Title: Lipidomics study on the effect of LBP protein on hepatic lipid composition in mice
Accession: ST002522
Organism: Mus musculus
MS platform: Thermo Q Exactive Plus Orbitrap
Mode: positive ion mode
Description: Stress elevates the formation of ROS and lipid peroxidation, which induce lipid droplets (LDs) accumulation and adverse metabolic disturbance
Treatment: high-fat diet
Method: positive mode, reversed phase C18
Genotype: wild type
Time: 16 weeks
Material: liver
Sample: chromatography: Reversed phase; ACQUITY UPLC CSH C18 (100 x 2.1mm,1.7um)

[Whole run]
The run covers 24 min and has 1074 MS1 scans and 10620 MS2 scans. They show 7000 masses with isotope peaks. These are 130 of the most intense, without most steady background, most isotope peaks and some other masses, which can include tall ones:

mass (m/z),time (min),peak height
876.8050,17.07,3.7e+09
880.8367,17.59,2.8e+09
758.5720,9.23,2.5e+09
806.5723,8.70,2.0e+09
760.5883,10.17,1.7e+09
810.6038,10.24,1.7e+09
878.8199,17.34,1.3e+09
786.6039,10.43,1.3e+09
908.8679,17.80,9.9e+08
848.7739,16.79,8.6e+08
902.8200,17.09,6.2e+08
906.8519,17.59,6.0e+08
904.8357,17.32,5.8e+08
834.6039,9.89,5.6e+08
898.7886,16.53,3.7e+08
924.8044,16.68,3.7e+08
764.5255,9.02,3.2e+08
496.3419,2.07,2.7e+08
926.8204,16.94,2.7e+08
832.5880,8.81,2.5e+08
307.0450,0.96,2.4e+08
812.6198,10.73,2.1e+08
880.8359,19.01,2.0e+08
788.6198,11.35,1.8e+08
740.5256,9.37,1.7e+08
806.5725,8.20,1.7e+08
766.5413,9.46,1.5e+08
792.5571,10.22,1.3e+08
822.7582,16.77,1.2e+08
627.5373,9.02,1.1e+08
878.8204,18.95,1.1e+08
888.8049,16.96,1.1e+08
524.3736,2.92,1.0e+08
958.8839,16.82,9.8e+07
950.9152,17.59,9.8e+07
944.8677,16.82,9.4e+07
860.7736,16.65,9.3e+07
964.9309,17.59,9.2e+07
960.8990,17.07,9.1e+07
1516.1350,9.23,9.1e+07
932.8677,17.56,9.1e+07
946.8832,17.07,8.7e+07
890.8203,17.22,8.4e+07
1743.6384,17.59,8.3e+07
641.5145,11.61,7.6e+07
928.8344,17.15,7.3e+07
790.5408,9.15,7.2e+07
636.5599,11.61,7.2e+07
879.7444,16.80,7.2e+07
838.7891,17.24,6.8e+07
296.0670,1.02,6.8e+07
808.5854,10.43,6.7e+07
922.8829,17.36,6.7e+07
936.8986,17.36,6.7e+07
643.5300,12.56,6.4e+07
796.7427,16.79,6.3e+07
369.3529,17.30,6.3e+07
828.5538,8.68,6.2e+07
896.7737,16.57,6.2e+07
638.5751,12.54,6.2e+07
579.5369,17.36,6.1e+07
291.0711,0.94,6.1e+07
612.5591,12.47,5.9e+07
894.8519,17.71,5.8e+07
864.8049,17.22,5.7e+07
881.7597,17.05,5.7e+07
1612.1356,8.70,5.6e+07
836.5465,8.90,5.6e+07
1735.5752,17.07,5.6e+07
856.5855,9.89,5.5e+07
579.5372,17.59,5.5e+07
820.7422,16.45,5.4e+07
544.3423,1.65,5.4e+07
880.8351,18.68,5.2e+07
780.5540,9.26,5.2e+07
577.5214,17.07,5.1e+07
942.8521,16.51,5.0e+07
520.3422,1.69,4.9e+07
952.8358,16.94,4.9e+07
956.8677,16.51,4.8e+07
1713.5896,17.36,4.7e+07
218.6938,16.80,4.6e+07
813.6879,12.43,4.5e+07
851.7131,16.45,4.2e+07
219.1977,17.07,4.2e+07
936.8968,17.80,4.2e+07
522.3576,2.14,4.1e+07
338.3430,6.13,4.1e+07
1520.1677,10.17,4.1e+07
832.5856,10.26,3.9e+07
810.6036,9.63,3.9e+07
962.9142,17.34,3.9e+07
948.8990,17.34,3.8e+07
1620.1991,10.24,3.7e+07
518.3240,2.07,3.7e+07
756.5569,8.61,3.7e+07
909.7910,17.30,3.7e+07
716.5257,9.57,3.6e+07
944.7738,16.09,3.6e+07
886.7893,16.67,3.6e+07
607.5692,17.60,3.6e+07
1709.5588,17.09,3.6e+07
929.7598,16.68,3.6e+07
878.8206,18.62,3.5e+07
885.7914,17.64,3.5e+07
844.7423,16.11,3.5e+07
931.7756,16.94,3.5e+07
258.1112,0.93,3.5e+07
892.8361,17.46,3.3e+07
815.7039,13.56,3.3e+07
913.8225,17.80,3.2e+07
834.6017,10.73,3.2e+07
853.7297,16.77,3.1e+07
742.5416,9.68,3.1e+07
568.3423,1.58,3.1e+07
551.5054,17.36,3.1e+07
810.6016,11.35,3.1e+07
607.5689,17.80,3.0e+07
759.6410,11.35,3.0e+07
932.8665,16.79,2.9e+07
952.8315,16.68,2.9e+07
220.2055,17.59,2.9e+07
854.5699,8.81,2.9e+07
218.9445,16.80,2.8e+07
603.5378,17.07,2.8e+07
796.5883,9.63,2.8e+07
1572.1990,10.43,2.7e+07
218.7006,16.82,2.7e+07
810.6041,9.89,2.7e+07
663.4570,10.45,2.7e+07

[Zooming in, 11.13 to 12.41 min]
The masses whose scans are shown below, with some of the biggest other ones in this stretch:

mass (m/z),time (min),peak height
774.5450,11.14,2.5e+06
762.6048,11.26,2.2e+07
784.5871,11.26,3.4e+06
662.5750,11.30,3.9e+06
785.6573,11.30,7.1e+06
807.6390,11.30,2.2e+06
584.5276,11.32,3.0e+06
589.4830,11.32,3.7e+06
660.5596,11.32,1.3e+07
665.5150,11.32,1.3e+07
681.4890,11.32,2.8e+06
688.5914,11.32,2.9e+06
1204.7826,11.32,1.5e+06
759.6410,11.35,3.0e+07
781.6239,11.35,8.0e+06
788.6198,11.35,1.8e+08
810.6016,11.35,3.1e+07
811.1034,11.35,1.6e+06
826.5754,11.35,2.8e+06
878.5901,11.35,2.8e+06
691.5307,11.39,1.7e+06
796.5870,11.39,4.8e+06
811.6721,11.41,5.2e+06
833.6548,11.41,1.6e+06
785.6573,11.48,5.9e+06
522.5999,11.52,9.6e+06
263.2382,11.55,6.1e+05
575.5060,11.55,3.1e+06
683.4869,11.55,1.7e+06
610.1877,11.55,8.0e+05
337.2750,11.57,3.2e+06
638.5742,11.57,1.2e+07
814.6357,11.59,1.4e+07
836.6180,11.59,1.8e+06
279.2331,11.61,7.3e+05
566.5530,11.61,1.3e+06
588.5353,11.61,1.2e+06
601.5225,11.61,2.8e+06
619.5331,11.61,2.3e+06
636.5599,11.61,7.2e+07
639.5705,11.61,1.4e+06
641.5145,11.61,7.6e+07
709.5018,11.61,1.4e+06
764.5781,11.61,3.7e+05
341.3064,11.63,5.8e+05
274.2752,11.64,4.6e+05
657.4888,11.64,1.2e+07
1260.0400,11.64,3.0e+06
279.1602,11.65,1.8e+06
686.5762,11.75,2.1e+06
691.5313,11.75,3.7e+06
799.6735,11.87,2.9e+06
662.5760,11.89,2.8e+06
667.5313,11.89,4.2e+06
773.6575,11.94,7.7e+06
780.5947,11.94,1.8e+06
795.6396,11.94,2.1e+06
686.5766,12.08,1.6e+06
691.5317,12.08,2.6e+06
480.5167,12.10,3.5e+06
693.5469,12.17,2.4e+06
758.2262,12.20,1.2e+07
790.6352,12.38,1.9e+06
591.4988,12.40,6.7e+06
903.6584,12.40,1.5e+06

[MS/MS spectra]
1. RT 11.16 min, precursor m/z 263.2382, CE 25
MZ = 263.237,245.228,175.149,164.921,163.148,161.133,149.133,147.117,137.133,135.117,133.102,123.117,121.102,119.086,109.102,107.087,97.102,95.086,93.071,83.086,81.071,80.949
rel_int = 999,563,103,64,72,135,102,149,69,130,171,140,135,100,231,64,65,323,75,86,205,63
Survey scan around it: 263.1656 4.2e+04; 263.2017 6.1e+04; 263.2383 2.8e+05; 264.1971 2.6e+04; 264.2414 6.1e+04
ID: Precursor loses H2O to 245.228. Candidate ion formulas, none certain: C18H31O+ 0.97. Under C18H31O+: peaks explained: 245.228 C18H29+, 175.149 C13H19+, 161.133 C12H17+, 147.117 C11H15+, 137.133 C10H17+, 135.117 C10H15+, 133.102 C10H13+, 123.117 C9H15+, 121.102 C9H13+, 119.086 C9H11+, 109.102 C8H13+, 107.087 C8H11+, 97.102 C7H13+, 95.086 C7H11+, 93.071 C7H9+, 83.086 C6H11+, 81.071 C6H9+. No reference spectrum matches.

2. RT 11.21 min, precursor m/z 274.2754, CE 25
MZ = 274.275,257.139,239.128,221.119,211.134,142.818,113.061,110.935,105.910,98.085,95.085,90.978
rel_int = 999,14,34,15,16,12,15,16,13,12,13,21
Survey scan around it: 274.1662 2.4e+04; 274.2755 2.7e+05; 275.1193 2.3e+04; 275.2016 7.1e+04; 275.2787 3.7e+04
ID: The ion is C16H36NO2+. This scan alone may not settle the call.

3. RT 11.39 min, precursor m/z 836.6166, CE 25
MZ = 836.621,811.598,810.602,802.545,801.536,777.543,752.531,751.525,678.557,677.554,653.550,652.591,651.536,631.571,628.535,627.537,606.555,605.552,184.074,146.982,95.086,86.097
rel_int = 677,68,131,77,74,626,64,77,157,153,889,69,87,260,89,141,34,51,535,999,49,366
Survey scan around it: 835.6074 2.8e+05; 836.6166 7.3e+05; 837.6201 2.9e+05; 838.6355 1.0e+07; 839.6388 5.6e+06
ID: Lipid PC 38:2 (C46H88NO8P, [M+Na]+); chains and positions are not fixed. This ion alone may not settle the call.
Peaks:
  86.097: C5H12N+
  95.086: C7H11+
  146.982: C2H5NaO4P+
  605.552: C37H74NaO4+
  627.537: C39H72NaO4+
  628.535: C40H70NO4+
  810.602: C44H86NNaO8P+ (C2H2 lost)
  836.621: precursor

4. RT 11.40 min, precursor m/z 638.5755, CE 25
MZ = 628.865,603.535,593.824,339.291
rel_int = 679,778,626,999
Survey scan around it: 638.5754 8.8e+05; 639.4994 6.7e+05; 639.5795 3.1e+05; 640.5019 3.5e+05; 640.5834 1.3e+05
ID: The ion is C39H76NO5+.

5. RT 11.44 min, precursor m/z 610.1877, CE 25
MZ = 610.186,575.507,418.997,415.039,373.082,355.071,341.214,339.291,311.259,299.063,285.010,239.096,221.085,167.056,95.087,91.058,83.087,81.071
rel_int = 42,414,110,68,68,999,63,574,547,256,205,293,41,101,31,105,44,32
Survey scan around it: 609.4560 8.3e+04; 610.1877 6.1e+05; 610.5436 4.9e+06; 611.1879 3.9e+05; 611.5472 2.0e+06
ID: Reads as siloxane background ion. This scan alone may not settle the call. The spectrum may be mixed.

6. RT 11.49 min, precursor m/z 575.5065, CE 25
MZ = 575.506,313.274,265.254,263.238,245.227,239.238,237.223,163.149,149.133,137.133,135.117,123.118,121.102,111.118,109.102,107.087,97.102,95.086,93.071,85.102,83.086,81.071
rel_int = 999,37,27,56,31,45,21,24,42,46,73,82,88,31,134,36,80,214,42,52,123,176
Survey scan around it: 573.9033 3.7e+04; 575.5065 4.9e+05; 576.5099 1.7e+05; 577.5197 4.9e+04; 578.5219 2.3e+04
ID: C37H67O4+; most likely C37H68O5 as [M+H-H2O]+. No structure assigned. Class: Glycerolipids.
Peaks:
  81.071: C6H9+
  83.086: C6H11+
  85.102: C6H13+
  93.071: C7H9+
  95.086: C7H11+
  97.102: C7H13+
  107.087: C8H11+
  109.102: C8H13+
  111.118: C8H15+
  121.102: C9H13+
  123.118: C9H15+
  135.117: C10H15+
  137.133: C10H17+
  149.133: C11H17+
  163.149: C12H19+
  237.223: C16H29O+
  265.254: C18H33O+
  575.506: precursor

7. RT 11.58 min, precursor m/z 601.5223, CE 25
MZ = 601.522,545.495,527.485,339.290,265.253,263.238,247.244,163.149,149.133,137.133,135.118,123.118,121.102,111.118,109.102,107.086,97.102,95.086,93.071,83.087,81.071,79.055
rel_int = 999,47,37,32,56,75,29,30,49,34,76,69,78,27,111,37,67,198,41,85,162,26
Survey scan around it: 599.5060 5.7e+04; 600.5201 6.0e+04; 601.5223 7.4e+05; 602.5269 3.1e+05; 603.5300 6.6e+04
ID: C39H69O4+; most likely C39H70O5 as [M+H-H2O]+. No structure assigned. Class: Glycerolipids.
Peaks:
  79.055: C6H7+
  81.071: C6H9+
  83.087: C6H11+
  93.071: C7H9+
  95.086: C7H11+
  97.102: C7H13+
  107.086: C8H11+
  109.102: C8H13+
  111.118: C8H15+
  121.102: C9H13+
  123.118: C9H15+
  135.118: C10H15+
  137.133: C10H17+
  149.133: C11H17+
  163.149: C12H19+
  247.244: C18H31+
  527.485: C36H63O2+ (C3H6O2 lost)
  601.522: precursor

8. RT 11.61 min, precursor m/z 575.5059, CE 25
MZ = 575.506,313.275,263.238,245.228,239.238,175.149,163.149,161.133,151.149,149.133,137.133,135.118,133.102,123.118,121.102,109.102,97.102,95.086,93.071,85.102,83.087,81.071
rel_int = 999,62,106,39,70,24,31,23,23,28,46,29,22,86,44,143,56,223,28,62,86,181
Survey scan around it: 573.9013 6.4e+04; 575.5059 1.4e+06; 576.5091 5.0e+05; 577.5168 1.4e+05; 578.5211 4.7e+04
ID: C37H67O4+; most likely C37H68O5 as [M+H-H2O]+. No structure assigned. Class: Glycerolipids.
Peaks:
  81.071: C6H9+
  83.087: C6H11+
  85.102: C6H13+
  93.071: C7H9+
  95.086: C7H11+
  97.102: C7H13+
  109.102: C8H13+
  121.102: C9H13+
  123.118: C9H15+
  133.102: C10H13+
  135.118: C10H15+
  137.133: C10H17+
  149.133: C11H17+
  151.149: C11H19+
  161.133: C12H17+
  163.149: C12H19+
  175.149: C13H19+
  239.238: C16H31O+
  245.228: C18H29+
  575.506: precursor

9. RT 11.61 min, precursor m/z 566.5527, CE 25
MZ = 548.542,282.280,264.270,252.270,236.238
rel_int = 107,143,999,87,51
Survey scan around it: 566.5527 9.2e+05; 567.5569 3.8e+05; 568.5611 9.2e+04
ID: Fragments are those of a ceramide. Mass fits Cer 18:1;O2/18:0, C36H71NO3, as [M+H]+. Double-bond positions are not determined.

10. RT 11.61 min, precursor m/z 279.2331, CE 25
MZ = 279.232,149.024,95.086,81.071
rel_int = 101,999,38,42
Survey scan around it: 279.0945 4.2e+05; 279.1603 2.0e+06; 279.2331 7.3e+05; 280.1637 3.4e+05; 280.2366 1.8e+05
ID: The ion is C18H31O2+. Possibly formed in the source. Some main peaks are unassigned, so the spectrum may be mixed. The spectrum may be mixed.

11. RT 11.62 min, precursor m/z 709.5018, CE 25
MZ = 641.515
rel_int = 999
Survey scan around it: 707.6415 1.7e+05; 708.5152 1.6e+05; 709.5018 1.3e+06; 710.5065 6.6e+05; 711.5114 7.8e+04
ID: Candidate ion formulas, none certain: C39H69N2O9+ 0.11. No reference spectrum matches.

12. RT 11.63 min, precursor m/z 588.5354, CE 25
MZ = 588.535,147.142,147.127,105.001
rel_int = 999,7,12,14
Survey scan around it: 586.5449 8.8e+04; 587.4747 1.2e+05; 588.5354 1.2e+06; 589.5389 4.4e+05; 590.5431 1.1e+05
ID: Appears at about the same time as scan 9, and the two masses fit one molecule, C36H71NO3, as [M+H]+ there and [M+Na]+ here. The ion is then C36H71NNaO3+.

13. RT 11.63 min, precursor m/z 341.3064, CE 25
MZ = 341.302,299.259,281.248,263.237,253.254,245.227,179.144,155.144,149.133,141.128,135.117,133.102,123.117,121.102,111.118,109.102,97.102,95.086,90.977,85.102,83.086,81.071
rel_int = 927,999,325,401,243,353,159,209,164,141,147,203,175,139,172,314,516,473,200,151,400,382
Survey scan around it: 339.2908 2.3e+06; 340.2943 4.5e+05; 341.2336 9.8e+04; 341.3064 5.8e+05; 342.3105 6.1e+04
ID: Fragments with one fitting formula: 135.117 C10H15+, 133.102 C10H13+, 123.117 C9H15+, 121.102 C9H13+, 111.118 C8H15+, 109.102 C8H13+, 97.102 C7H13+, 95.086 C7H11+, 85.102 C6H13+, 83.086 C6H11+, 81.071 C6H9+. No formula scored well. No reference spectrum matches.

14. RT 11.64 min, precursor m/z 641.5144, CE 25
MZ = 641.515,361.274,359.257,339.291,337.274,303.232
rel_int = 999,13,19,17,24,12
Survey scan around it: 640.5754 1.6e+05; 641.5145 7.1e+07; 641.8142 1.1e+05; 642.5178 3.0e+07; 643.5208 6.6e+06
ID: C39H70NaO5+; most likely C39H70O5 as [M+Na]+. No structure assigned. Class: Glycerolipids.
Peaks:
  303.232: C18H32NaO2+
  337.274: C19H38NaO3+
  339.291: C21H39O3+
  361.274: C21H38NaO3+
  641.515: precursor

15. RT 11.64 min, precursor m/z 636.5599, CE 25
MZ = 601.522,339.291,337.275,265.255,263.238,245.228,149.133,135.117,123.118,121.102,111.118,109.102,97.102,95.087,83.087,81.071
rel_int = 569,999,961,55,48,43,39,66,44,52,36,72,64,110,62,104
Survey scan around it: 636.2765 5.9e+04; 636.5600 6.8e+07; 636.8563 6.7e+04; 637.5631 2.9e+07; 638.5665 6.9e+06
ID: Appears at about the same time as scan 14, and the two masses fit one molecule, C39H70O5, as [M+Na]+ there and [M+NH4]+ here. Fragments are those of a diacylglycerol. Mass fits DG 18:1_18:2, C39H70O5, as [M+NH4]+.
Peaks:
  81.071: C6H9+
  83.087: C6H11+
  95.087: C7H11+
  97.102: C7H13+
  109.102: C8H13+
  121.102: C9H13+
  123.118: C9H15+
  135.117: C10H15+
  245.228: C18H29+
  263.238: C18H31O+
  265.255: C18H33O+
  601.522: C39H69O4+ (H2O + NH3 lost)

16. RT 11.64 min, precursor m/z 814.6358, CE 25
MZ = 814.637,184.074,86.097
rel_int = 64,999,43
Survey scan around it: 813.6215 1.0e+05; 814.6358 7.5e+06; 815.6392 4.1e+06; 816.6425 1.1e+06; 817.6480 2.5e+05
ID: This mass peaks at the same time as that of scan 3, and together they fit one molecule, C46H88NO8P, as [M+Na]+ there and [M+H]+ here. That would make the ion C46H89NO8P+.
Peaks:
  86.097: C5H12N+
  184.074: C5H15NO4P+
  814.637: precursor

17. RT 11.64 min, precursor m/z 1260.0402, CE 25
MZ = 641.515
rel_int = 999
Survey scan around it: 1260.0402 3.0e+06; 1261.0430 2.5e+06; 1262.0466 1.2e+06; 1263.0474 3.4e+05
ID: Comes out with scan 15, and the two masses fit one molecule, C39H70O5, as [M+NH4]+ there and [2M+Na]+ here. So this ion is probably C78H140NaO10+.

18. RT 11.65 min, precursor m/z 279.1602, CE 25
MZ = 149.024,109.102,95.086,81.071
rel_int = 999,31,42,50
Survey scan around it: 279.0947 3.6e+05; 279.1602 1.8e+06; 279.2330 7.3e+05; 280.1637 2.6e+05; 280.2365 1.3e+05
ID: C16H23O4+; most likely C16H22O4 as [M+H]+. No structure assigned. Class: Benzene and substituted derivatives.
Peaks:
  81.071: C6H9+ (C10H14O4 lost)
  95.086: C7H11+ (C9H12O4 lost)
  149.024: C8H5O3+ (C8H18O lost)

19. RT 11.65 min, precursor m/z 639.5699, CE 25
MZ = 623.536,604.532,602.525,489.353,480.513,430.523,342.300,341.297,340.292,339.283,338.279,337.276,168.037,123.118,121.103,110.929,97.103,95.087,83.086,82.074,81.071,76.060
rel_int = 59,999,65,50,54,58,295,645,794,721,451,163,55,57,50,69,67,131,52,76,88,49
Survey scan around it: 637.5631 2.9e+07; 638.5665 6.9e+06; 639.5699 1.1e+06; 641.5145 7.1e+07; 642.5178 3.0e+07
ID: Fragments with one fitting formula: 123.118 C9H15+, 97.103 C7H13+, 95.087 C7H11+, 83.086 C6H11+, 81.071 C6H9+. No formula scored well. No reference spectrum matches.

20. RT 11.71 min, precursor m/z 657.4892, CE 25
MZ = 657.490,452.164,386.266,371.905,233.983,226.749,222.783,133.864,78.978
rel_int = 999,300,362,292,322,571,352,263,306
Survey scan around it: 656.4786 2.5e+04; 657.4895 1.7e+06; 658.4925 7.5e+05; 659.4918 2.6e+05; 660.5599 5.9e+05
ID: Appears at about the same time as scan 15, and together they fit one molecule, C39H70O5, as [M+NH4]+ there and [M+K]+ here. That would make the ion C39H70KO5+.

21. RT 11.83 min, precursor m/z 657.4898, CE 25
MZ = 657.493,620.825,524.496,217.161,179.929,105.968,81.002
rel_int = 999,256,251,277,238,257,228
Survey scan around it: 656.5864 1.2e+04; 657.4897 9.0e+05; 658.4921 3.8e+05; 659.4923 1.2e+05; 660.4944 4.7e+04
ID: Appears at about the same time as scan 15, and together they fit one molecule, C39H70O5, as [M+NH4]+ there and [M+K]+ here. So this ion is probably C39H70KO5+.

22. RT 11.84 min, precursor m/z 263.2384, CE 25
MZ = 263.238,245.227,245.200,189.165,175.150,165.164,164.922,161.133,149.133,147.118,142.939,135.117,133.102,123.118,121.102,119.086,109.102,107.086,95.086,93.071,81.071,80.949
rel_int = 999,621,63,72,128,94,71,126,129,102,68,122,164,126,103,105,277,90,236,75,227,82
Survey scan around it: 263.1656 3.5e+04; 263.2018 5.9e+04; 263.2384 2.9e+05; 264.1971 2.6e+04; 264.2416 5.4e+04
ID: Fragments with one fitting formula: 149.133 C11H17+, 147.118 C11H15+, 133.102 C10H13+, 123.118 C9H15+, 121.102 C9H13+, 119.086 C9H11+, 109.102 C8H13+, 107.086 C8H11+, 95.086 C7H11+, 93.071 C7H9+, 81.071 C6H9+. No formula scored well. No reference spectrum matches.

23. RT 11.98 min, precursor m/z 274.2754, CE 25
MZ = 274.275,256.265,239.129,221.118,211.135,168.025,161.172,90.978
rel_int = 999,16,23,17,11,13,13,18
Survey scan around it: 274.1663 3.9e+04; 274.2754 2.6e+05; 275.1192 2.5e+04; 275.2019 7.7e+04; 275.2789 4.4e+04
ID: The ion is C16H36NO2+.

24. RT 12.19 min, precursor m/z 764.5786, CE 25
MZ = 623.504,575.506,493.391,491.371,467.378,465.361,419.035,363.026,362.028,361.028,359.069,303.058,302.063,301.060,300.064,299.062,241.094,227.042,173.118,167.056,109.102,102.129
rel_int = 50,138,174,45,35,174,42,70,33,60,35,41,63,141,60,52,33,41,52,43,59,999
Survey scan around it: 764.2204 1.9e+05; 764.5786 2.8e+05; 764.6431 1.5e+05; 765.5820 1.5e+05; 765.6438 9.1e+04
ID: Fragments with one fitting formula: 109.102 C8H13+, 102.129 C6H16N+. No formula scored well. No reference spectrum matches. The spectrum may be mixed.

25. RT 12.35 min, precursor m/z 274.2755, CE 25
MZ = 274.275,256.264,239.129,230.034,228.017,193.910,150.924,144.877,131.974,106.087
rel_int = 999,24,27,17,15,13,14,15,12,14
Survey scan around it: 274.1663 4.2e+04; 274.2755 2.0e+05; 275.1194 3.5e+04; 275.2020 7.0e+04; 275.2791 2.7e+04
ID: Tentative composition C16H36NO2+.

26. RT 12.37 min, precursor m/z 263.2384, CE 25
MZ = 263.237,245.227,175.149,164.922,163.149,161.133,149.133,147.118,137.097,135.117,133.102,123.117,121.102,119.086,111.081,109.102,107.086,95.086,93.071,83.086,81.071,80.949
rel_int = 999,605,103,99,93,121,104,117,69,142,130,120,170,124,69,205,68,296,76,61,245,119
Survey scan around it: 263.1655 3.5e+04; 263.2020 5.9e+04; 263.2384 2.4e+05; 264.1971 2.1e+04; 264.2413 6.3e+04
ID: Fragments with one fitting formula: 161.133 C12H17+, 147.118 C11H15+, 137.097 C9H13O+, 135.117 C10H15+, 133.102 C10H13+, 123.117 C9H15+, 121.102 C9H13+, 119.086 C9H11+, 111.081 C7H11O+, 109.102 C8H13+, 107.086 C8H11+, 95.086 C7H11+, 93.071 C7H9+, 83.086 C6H11+, 81.071 C6H9+. No formula scored well. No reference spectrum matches.

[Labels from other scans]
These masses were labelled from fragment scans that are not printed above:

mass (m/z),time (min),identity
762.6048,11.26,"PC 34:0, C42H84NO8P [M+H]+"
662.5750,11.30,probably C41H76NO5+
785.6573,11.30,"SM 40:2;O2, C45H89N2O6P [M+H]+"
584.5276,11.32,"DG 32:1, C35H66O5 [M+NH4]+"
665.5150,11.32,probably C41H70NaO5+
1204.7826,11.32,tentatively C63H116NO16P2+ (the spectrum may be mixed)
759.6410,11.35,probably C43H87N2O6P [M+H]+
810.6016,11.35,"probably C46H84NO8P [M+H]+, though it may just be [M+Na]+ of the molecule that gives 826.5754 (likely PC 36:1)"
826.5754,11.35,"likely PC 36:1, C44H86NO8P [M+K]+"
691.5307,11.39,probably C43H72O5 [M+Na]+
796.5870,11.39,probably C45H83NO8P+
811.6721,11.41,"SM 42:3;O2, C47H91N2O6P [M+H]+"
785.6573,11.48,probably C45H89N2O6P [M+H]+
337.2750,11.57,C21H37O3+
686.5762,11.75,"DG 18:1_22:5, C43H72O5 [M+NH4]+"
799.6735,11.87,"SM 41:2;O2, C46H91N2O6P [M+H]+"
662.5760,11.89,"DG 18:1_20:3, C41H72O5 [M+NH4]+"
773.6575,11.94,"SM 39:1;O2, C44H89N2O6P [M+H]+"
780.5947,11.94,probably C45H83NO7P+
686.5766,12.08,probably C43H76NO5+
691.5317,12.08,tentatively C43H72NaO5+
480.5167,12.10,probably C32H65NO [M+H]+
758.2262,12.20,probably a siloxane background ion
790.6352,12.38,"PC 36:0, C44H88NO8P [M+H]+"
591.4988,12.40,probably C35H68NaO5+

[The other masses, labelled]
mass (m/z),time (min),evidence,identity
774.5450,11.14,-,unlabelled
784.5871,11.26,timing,probably [M+Na]+ of the molecule that gives 762.6048 (PC 34:0)
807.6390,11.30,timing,probably [M+Na]+ of the molecule that gives 785.6573 (SM 40:2;O2)
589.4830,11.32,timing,probably [M+Na]+ of the molecule that gives 584.5276 (DG 32:1)
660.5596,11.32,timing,probably [M+NH4]+ of the molecule that gives 665.5150 (C41H70O5)
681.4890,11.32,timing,probably [M+K]+ of the molecule that gives 665.5150 (C41H70O5)
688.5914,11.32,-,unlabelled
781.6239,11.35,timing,probably [M+Na]+ of the molecule that gives 759.6410 (C43H87N2O6P)
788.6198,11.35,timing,probably [M+H]+ of the molecule that gives 826.5754 (likely PC 36:1)
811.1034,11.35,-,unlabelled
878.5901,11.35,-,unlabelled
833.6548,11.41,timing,probably [M+Na]+ of the molecule that gives 811.6721 (SM 42:3;O2)
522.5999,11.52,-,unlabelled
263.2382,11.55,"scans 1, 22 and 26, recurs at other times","unlabelled (perhaps background, or a peak's tail)"
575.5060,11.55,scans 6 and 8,probably C37H68O5 [M+H-H2O]+
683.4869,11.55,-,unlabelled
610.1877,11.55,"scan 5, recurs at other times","probably a siloxane background ion (perhaps background, or a peak's tail)"
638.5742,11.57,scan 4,probably C39H76NO5+
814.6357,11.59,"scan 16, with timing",probably [M+H]+ of the molecule that gives 836.6180 (likely PC 38:2)
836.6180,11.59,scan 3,"likely PC 38:2, C46H88NO8P [M+Na]+"
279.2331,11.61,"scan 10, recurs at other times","probably C18H31O2+ (the spectrum may be mixed) (perhaps background, or a peak's tail)"
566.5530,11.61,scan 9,"Cer 18:1;O2/18:0, C36H71NO3 [M+H]+"
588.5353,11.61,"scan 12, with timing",probably [M+Na]+ of the molecule that gives 566.5530 (Cer 18:1;O2/18:0)
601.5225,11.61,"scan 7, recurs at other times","probably C39H70O5 [M+H-H2O]+ (perhaps background, or a peak's tail)"
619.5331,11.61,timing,probably [M+H]+ of the molecule that gives 636.5599 (DG 18:1_18:2)
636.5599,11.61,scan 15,"DG 18:1_18:2, C39H70O5 [M+NH4]+"
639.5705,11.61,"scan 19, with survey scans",probably an isotope peak of 636.5599
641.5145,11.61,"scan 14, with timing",probably [M+Na]+ of the molecule that gives 636.5599 (DG 18:1_18:2)
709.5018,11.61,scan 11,unlabelled
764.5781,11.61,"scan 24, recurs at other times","unlabelled (perhaps background, or a peak's tail)"
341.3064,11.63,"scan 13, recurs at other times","unlabelled (perhaps background, or a peak's tail)"
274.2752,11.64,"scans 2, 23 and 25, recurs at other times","probably C16H36NO2+ (perhaps background, or a peak's tail)"
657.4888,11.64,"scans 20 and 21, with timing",probably [M+K]+ of the molecule that gives 636.5599 (DG 18:1_18:2)
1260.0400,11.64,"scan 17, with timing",probably [2M+Na]+ of the molecule that gives 636.5599 (DG 18:1_18:2)
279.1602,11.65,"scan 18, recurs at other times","probably C16H22O4 [M+H]+ (perhaps background, or a peak's tail)"
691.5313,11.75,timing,probably [M+Na]+ of the molecule that gives 686.5762 (DG 18:1_22:5)
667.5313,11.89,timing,probably [M+Na]+ of the molecule that gives 662.5760 (DG 18:1_20:3)
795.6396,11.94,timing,probably [M+Na]+ of the molecule that gives 773.6575 (SM 39:1;O2)
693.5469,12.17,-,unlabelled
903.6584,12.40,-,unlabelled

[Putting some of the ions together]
- At 11.26 min, 2 masses probably come from one molecule, PC 34:0 (C42H84NO8P): 762.6048 [M+H]+ and 784.5871 [M+Na]+.
- At 11.30 min, 2 masses probably come from one molecule, SM 40:2;O2 (C45H89N2O6P): 785.6573 [M+H]+ and 807.6390 [M+Na]+.
- At 11.32 min, 2 masses probably come from one molecule, DG 32:1 (C35H66O5): 584.5276 [M+NH4]+ and 589.4830 [M+Na]+.
- At 11.32 min, 3 masses probably come from one molecule, C41H70O5: 665.5150 [M+Na]+, 660.5596 [M+NH4]+ and 681.4890 [M+K]+.
- At 11.35 min, 2 masses probably come from one molecule, likely PC 36:1 (C44H86NO8P): 826.5754 [M+K]+ and 788.6198 [M+H]+.
- At 11.35 min, 2 masses probably come from one molecule, C43H87N2O6P: 759.6410 [M+H]+ and 781.6239 [M+Na]+.
- At 11.41 min, 2 masses probably come from one molecule, SM 42:3;O2 (C47H91N2O6P): 811.6721 [M+H]+ and 833.6548 [M+Na]+.
- At 11.59 min, 2 masses probably come from one molecule, likely PC 38:2 (C46H88NO8P): 836.6180 [M+Na]+ and 814.6357 [M+H]+.
- At 11.61 min, 5 masses probably come from one molecule, DG 18:1_18:2 (C39H70O5): 636.5599 [M+NH4]+, 619.5331 [M+H]+, 641.5145 [M+Na]+, 657.4888 [M+K]+ and 1260.0400 [2M+Na]+.
- At 11.61 min, 2 masses probably come from one molecule, Cer 18:1;O2/18:0 (C36H71NO3): 566.5530 [M+H]+ and 588.5353 [M+Na]+.
- At 11.75 min, 2 masses probably come from one molecule, DG 18:1_22:5 (C43H72O5): 686.5762 [M+NH4]+ and 691.5313 [M+Na]+.
- At 11.89 min, 2 masses probably come from one molecule, DG 18:1_20:3 (C41H72O5): 662.5760 [M+NH4]+ and 667.5313 [M+Na]+.
- At 11.94 min, 2 masses probably come from one molecule, SM 39:1;O2 (C44H89N2O6P): 773.6575 [M+H]+ and 795.6396 [M+Na]+.